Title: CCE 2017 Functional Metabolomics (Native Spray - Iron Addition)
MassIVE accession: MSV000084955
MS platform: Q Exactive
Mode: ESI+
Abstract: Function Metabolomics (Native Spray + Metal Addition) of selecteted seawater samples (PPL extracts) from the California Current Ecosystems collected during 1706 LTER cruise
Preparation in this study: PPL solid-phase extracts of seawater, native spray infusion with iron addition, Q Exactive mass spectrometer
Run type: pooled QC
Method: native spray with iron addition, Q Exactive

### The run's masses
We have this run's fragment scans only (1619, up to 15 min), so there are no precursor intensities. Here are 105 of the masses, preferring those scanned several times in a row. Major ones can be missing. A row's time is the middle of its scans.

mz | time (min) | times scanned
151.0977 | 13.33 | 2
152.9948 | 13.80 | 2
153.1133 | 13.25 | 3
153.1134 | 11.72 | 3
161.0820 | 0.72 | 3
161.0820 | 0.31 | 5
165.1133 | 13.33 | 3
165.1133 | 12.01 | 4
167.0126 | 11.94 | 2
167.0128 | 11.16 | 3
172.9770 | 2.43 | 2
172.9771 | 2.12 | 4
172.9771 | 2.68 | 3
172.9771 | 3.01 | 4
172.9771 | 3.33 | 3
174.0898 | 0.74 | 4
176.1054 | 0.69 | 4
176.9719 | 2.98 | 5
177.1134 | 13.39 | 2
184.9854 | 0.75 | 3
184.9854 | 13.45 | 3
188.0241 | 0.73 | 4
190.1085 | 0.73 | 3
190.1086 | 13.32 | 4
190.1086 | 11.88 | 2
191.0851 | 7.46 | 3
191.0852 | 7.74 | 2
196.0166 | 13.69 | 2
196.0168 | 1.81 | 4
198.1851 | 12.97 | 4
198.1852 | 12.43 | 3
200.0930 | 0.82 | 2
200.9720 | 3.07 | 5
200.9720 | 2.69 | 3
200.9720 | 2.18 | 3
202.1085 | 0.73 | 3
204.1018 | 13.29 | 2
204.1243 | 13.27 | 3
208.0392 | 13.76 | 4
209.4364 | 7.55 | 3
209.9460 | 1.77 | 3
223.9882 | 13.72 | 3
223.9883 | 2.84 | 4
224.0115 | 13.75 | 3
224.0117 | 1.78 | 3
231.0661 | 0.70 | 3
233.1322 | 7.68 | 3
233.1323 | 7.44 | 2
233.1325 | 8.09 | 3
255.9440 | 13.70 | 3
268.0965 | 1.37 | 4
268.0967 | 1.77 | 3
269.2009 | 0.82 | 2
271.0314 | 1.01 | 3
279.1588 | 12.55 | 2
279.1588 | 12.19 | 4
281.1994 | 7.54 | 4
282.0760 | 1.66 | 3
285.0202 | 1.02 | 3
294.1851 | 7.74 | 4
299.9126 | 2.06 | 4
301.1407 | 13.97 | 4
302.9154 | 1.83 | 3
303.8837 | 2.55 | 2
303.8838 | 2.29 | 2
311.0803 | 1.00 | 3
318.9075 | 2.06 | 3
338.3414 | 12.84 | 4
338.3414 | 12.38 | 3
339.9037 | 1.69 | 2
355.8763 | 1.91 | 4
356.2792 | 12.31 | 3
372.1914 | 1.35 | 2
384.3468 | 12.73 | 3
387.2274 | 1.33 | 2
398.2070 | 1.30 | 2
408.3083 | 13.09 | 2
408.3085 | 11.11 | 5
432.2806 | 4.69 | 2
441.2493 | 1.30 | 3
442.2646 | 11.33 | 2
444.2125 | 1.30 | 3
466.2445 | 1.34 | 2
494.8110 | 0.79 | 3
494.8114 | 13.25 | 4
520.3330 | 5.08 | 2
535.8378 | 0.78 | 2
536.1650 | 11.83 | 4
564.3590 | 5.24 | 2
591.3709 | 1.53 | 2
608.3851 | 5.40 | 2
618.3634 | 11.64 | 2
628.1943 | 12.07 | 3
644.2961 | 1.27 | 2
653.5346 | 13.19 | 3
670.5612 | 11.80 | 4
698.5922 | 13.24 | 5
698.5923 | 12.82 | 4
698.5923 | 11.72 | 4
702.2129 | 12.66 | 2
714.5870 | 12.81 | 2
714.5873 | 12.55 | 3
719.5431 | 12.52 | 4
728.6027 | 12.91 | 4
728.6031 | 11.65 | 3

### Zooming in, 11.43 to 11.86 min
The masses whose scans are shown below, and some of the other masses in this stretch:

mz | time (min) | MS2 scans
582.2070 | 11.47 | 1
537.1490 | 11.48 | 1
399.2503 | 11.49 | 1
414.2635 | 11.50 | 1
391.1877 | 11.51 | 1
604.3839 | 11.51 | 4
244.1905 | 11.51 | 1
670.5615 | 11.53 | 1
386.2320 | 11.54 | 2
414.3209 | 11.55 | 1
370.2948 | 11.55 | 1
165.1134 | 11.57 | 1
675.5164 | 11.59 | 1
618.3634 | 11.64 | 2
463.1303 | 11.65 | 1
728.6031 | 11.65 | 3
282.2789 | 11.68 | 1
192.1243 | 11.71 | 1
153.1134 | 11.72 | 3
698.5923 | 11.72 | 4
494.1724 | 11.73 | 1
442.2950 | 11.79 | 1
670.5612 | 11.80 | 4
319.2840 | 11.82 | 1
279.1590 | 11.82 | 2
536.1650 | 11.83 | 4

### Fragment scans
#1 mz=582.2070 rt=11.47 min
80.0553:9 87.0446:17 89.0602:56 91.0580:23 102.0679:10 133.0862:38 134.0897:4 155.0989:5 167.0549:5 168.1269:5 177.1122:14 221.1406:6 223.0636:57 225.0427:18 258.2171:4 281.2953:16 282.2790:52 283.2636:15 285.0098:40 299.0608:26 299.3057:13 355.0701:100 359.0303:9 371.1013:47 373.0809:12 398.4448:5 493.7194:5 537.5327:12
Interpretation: Likely siloxane background ion. (p = 0.95)

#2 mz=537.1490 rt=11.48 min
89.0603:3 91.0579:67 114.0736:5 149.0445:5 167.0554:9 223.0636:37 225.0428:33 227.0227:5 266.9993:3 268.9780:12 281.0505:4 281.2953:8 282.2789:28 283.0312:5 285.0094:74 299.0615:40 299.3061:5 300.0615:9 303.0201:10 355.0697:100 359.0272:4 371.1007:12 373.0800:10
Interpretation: Likely siloxane background ion. (p = 0.95)

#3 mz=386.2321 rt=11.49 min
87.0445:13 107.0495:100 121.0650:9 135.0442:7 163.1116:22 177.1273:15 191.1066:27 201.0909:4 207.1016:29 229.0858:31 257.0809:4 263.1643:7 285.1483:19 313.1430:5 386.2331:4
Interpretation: Composition C23H32NO4+; not identified further. (p = 0.95).
Peaks:
- 87.0445 C4H7O2+
- 107.0495 C7H7O+
- 121.0650 C8H9O+
- 135.0442 C8H7O2+
- 163.1116 C11H15O+
- 177.1273 C12H17O+
- 191.1066 C12H15O2+
- 207.1016 C12H15O3+
- 229.0858 C14H13O3+
- 263.1643 C16H23O3+
- 285.1483 C18H21O3+
- 313.1430 C19H21O4+ (C4H11N lost)
- 386.2331 precursor

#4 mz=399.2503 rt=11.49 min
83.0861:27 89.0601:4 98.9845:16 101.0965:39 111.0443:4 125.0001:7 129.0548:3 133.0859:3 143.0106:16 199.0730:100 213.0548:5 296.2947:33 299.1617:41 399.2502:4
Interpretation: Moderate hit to Tri(butoxyethyl)phosphate, CCCCOCCOP(=O)(OCCOCCCC)OCCOCCCC; C18H39O7P as [M+H]+. The formula is firmer than the structure.
Peaks:
- 83.0861 C6H11+
- 98.9845 H4O4P+
- 101.0965 C6H13O+
- 125.0001 C2H6O4P+
- 143.0106 C2H8O5P+
- 199.0730 C6H16O5P+
- 299.1617 C12H28O6P+
- 399.2502 precursor

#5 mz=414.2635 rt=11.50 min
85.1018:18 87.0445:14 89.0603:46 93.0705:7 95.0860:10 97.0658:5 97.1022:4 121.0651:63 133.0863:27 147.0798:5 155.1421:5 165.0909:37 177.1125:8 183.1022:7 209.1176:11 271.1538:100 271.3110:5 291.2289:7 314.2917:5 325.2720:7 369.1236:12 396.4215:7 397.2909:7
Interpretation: No formula scored well. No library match.

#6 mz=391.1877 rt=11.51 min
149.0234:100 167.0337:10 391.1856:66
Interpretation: Candidate ion formulas, none certain: C18H32O7P+, score 0.33. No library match.

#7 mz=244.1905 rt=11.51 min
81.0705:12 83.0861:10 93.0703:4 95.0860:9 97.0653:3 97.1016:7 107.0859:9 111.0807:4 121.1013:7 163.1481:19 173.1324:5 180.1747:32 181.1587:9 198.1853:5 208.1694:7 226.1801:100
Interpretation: Ion C13H26NO3+, likely [M+H]+ of C13H25NO3; structure open. (p = 0.98).
Peaks:
- 81.0705 C6H9+
- 83.0861 C6H11+
- 95.0860 C7H11+
- 97.1016 C7H13+
- 107.0859 C8H11+
- 121.1013 C9H13+
- 163.1481 C12H19+
- 173.1324 C13H17+
- 180.1747 C12H22N+ (CH2O2 + H2O lost)
- 181.1587 C12H21O+ (CH5NO2 lost)
- 198.1853 C12H24NO+ (CH2O2 lost)
- 208.1694 C13H22NO+ (2 H2O lost)
- 226.1801 C13H24NO2+ (H2O lost)
Ranked candidates for C13H25NO3 [M+H]+:
- 13-amino-13-oxotridecanoic acid, NC(=O)CCCCCCCCCCCC(=O)O (in silico): 0.21
- other: 0.79

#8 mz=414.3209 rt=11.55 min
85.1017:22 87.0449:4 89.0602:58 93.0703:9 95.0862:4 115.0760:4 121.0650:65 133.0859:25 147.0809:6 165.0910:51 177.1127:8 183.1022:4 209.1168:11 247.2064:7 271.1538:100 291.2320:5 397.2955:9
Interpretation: Ion C23H44NO5+, likely [M+NH4]+ of C23H40O5; structure open. (p = 1.00).
Peaks:
- 85.1017 C6H13+
- 87.0449 C4H7O2+
- 93.0703 C7H9+
- 115.0760 C6H11O2+
- 121.0650 C8H9O+
- 147.0809 C10H11O+
- 165.0910 C10H13O2+
- 183.1022 C10H15O3+
- 209.1168 C12H17O3+
- 271.1538 C14H23O5+
- 397.2955 C23H41O5+ (NH3 lost)

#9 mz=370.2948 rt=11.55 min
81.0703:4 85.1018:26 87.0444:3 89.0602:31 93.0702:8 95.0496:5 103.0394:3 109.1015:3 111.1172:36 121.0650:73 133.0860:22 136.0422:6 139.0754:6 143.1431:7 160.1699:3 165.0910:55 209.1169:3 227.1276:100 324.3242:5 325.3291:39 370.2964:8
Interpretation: Ion C21H40NO4+, likely [M+NH4]+ of C21H36O4; structure open. (p = 0.96).
Peaks:
- 85.1018 C6H13+
- 93.0702 C7H9+
- 95.0496 C6H7O+
- 111.1172 C8H15+
- 121.0650 C8H9O+
- 139.0754 C8H11O2+
- 143.1431 C9H19O+
- 165.0910 C10H13O2+
- 227.1276 C12H19O4+
- 370.2964 precursor
Ranked candidates for C21H36O4 [M+NH4]+:
- CCCCCCC(C)(C)c1ccc(OCCOCCOCCO)cc1: 0.29
- other: 0.71

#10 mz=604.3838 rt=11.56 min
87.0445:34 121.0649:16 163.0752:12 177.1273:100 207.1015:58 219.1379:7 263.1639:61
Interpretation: [M+NH4]+ of C34H50O8, probably Cc1cc(CCC(=O)OCCOCCOCCOC(=O)CCc2cc(C)c(O)c(C(C)(C)C)c2)cc(C(C)(C)C)c1O. (p = 0.85).
Peaks:
- 87.0445 C4H7O2+
- 121.0649 C8H9O+
- 163.0752 C10H11O2+
- 177.1273 C12H17O+ from *Cc1cc(C)c(O)c(C(C)(C)C)c1
- 207.1015 C12H15O3+
- 219.1379 C14H19O2+ from *C(=O)CCc1cc(C)c(O)c(C(C)(C)C)c1
- 263.1639 C16H23O3+ from *CCOC(=O)CCc1cc(C)c(O)c(C(C)(C)C)c1
Ranked candidates for C34H50O8 [M+NH4]+:
- Cc1cc(CCC(=O)OCCOCCOCCOC(=O)CCc2cc(C)c(O)c(C(C)(C)C)c2)cc(C(C)(C)C)c1O: 0.85
- other: 0.15

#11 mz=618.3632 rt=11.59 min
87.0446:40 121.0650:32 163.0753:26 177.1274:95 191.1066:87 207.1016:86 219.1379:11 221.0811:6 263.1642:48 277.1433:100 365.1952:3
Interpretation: Ion C34H52NO9+, likely [M+NH4]+ of C34H48O9; structure open. (p = 0.93).
Peaks:
- 87.0446 C4H7O2+
- 121.0650 C8H9O+
- 163.0753 C10H11O2+
- 177.1274 C12H17O+
- 191.1066 C12H15O2+
- 207.1016 C12H15O3+
- 219.1379 C14H19O2+
- 221.0811 C12H13O4+
- 263.1642 C16H23O3+
- 277.1433 C16H21O4+

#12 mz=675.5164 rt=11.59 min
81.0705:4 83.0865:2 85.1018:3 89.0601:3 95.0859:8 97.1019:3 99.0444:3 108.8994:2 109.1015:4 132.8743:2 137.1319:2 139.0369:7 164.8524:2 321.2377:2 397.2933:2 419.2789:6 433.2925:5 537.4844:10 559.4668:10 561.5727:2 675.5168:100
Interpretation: Best ion formula, uncertain: C39H72NaO7+.
Peaks:
- 81.0705 C6H9+
- 83.0865 C6H11+
- 85.1018 C6H13+
- 95.0859 C7H11+
- 97.1019 C7H13+
- 99.0444 C5H7O2+
- 109.1015 C8H13+
- 137.1319 C10H17+
- 139.0369 C5H8NaO3+
- 397.2933 C21H42NaO5+
- 419.2789 C23H40NaO5+
- 433.2925 C24H42NaO5+
- 537.4844 C32H66NaO4+
- 675.5168 precursor

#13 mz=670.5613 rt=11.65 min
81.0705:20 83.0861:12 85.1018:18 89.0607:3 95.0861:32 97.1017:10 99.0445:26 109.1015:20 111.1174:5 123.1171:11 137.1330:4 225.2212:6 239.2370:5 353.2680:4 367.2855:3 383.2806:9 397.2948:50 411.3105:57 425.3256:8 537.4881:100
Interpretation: Best ion formula, uncertain: C39H76NO7+.
Peaks:
- 81.0705 C6H9+
- 83.0861 C6H11+
- 85.1018 C6H13+
- 95.0861 C7H11+
- 97.1017 C7H13+
- 99.0445 C5H7O2+
- 109.1015 C8H13+
- 111.1174 C8H15+
- 123.1171 C9H15+
- 225.2212 C15H29O+
- 239.2370 C16H31O+
- 383.2806 C22H39O5+
- 397.2948 C23H41O5+
- 411.3105 C24H43O5+
- 425.3256 C25H45O5+
- 537.4881 C34H65O4+

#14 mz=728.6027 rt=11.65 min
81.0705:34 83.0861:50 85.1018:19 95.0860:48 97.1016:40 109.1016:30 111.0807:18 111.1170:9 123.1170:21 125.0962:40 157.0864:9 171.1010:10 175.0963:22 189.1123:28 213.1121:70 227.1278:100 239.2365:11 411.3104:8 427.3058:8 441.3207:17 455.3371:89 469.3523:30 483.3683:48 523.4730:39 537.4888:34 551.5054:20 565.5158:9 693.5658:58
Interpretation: Ion C42H82NO8+, likely [M+NH4]+ of C42H78O8; structure open. (p = 0.97). Likely class: Glycerolipids.
Peaks:
- 81.0705 C6H9+
- 83.0861 C6H11+
- 85.1018 C6H13+
- 95.0860 C7H11+
- 97.1016 C7H13+
- 109.1016 C8H13+
- 111.0807 C7H11O+
- 111.1170 C8H15+
- 123.1170 C9H15+
- 125.0962 C8H13O+
- 157.0864 C8H13O3+
- 171.1010 C9H15O3+
- 175.0963 C8H15O4+
- 189.1123 C9H17O4+
- 213.1121 C11H17O4+
- 227.1278 C12H19O4+
- 239.2365 C16H31O+
- 411.3104 C24H43O5+
- 427.3058 C24H43O6+
- 441.3207 C25H45O6+
- 455.3371 C26H47O6+
- 469.3523 C27H49O6+
- 483.3683 C28H51O6+
- 523.4730 C33H63O4+
- 537.4888 C34H65O4+
- 551.5054 C35H67O4+
- 693.5658 C42H77O7+ (H2O + NH3 lost)

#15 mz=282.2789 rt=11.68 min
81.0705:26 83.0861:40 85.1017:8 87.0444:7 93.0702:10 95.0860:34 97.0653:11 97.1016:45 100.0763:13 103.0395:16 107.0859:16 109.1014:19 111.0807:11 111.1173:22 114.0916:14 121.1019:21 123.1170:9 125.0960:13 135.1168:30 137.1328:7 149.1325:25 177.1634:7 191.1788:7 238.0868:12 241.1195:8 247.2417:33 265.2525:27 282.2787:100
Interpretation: Tentatively the lipid FA 18:1 amide (C18H35NO, [M+H]+). (p = 0.52).
Peaks:
- 81.0705 C6H9+
- 83.0861 C6H11+
- 85.1017 C6H13+
- 93.0702 C7H9+
- 95.0860 C7H11+
- 97.0653 C6H9O+
- 97.1016 C7H13+
- 100.0763 C5H10NO+
- 107.0859 C8H11+
- 109.1014 C8H13+
- 111.0807 C7H11O+
- 111.1173 C8H15+
- 114.0916 C6H12NO+
- 121.1019 C9H13+
- 123.1170 C9H15+
- 125.0960 C8H13O+
- 135.1168 C10H15+
- 137.1328 C10H17+
- 149.1325 C11H17+
- 247.2417 C18H31+ (H2O + NH3 lost)
- 265.2525 C18H33O+ (NH3 lost)
- 282.2787 precursor

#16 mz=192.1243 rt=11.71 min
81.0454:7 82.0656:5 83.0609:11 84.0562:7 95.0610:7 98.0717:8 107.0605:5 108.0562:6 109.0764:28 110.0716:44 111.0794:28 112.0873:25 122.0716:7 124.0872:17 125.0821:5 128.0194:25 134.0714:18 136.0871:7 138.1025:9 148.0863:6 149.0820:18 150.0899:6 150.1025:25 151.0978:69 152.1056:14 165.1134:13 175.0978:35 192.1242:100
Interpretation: Composition C9H14N5+; not identified further. (p = 1.00).
Peaks:
- 81.0454 C4H5N2+
- 82.0656 C5H8N+
- 83.0609 C4H7N2+
- 84.0562 C3H6N3+
- 95.0610 C5H7N2+ (C4H7N3 lost)
- 98.0717 C4H8N3+ (C5H6N2 lost)
- 107.0605 C6H7N2+ (C3H7N3 lost)
- 108.0562 C5H6N3+ (C4H8N2 lost)
- 109.0764 C6H9N2+ (C3H5N3 lost)
- 110.0716 C5H8N3+ (C4H6N2 lost)
- 112.0873 C5H10N3+ (C4H4N2 lost)
- 122.0716 C6H8N3+ (C3H6N2 lost)
- 124.0872 C6H10N3+ (C3H4N2 lost)
- 125.0821 C5H9N4+ (C4H5N lost)
- 134.0714 C7H8N3+ (C2H6N2 lost)
- 136.0871 C7H10N3+ (C2H4N2 lost)
- 138.1025 C7H12N3+ (C2H2N2 lost)
- 149.0820 C7H9N4+ (C2H5N lost)
- 150.1025 C8H12N3+ (CH2N2 lost)
- 151.0978 C7H11N4+ (C2H3N lost)
- 152.1056 C7H12N4+•
- 165.1134 C8H13N4+ (HCN lost)
- 175.0978 C9H11N4+ (NH3 lost)
- 192.1242 precursor

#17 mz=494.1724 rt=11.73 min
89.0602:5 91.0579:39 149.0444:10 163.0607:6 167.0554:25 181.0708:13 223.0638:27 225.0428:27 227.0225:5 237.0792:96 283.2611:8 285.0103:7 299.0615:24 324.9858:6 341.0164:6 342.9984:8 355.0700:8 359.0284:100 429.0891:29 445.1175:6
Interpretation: Likely siloxane background ion. (p = 0.95)

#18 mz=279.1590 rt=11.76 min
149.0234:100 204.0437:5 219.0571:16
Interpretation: Best ion formula, uncertain: C16H23O4+. The call may need more than this one scan. (p = 0.75).
Peaks:
- 149.0234 C8H5O3+

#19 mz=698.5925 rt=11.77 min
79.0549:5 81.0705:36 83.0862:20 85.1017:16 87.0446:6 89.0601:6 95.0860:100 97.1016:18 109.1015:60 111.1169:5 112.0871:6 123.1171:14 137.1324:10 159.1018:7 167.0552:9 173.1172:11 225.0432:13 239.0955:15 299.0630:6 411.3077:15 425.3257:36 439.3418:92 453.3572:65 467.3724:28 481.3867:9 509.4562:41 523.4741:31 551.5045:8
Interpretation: Best ion formula, uncertain: C41H80NO7+.
Peaks:
- 79.0549 C6H7+
- 81.0705 C6H9+
- 83.0862 C6H11+
- 85.1017 C6H13+
- 87.0446 C4H7O2+
- 95.0860 C7H11+
- 97.1016 C7H13+
- 109.1015 C8H13+
- 111.1169 C8H15+
- 123.1171 C9H15+
- 137.1324 C10H17+
- 159.1018 C8H15O3+
- 167.0552 C5H11O6+
- 173.1172 C9H17O3+
- 425.3257 C25H45O5+
- 439.3418 C26H47O5+
- 453.3572 C27H49O5+
- 467.3724 C28H51O5+
- 509.4562 C32H61O4+
- 523.4741 C33H63O4+
- 551.5045 C35H67O4+

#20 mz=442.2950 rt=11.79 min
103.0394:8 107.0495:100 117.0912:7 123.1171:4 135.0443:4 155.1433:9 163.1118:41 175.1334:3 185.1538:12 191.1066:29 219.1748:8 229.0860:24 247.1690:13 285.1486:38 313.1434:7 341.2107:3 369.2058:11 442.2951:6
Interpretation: Composition C27H40NO4+; not identified further. (p = 0.99).
Peaks:
- 103.0394 C4H7O3+
- 107.0495 C7H7O+
- 117.0912 C6H13O2+
- 135.0443 C8H7O2+
- 155.1433 C10H19O+
- 163.1118 C11H15O+
- 185.1538 C11H21O2+
- 191.1066 C12H15O2+
- 219.1748 C15H23O+
- 229.0860 C14H13O3+
- 247.1690 C16H23O2+
- 285.1486 C18H21O3+
- 313.1434 C19H21O4+
- 369.2058 C23H29O4+ (C4H11N lost)
- 442.2951 precursor

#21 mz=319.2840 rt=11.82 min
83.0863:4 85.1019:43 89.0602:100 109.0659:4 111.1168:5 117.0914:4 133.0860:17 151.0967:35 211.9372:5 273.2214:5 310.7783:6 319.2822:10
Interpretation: [M+H]+ of C18H38O4; a weak lead is Triethylene Glycol Monododecyl Ether, CCCCCCCCCCCCOCCOCCOCCO or something close to it. (p = 0.69).
Peaks:
- 83.0863 C6H11+
- 85.1019 C6H13+
- 109.0659 C7H9O+
- 111.1168 C8H15+
- 117.0914 C6H13O2+
- 151.0967 C6H15O4+
- 319.2822 precursor

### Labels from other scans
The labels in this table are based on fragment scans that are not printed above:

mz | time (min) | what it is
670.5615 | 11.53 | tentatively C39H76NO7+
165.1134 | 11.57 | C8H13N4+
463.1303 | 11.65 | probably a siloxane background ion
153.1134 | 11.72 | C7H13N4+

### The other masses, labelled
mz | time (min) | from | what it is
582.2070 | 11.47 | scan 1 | probably a siloxane background ion
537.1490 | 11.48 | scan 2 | probably a siloxane background ion
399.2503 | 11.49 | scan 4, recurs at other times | tentatively Tri(butoxyethyl)phosphate or an isomer, C18H39O7P [M+H]+, usually a lab contaminant (perhaps background, or a peak's tail)
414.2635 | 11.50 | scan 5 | not assigned
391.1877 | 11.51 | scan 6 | not assigned
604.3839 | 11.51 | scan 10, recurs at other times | likely Cc1cc(CCC(=O)OCCOCCOCCOC(=O)CCc2cc(C)c(O)c(C(C)(C)C)c2)cc(C(C)(C)C)c1O, C34H50O8 [M+NH4]+, usually a lab contaminant (perhaps background, or a peak's tail)
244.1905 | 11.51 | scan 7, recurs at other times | probably C13H25NO3 [M+H]+ (perhaps background, or a peak's tail)
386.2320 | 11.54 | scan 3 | C23H32NO4+
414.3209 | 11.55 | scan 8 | probably C23H40O5 [M+NH4]+
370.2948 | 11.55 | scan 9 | probably C21H36O4 [M+NH4]+
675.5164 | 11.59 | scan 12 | tentatively C39H72NaO7+
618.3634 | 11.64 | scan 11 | probably C34H48O9 [M+NH4]+
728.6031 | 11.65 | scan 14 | probably C42H78O8 [M+NH4]+
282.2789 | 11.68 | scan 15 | tentatively FA 18:1 amide, C18H35NO [M+H]+, usually a lab contaminant
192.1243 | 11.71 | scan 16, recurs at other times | C9H14N5+ (perhaps background, or a peak's tail)
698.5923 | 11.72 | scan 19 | tentatively C41H80NO7+
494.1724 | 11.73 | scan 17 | probably a siloxane background ion
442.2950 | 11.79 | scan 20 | C27H40NO4+
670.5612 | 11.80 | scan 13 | tentatively C39H76NO7+
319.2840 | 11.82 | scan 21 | tentatively Triethylene Glycol Monododecyl Ether or an isomer, C18H38O4 [M+H]+, usually a lab contaminant
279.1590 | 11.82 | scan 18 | tentatively C16H23O4+
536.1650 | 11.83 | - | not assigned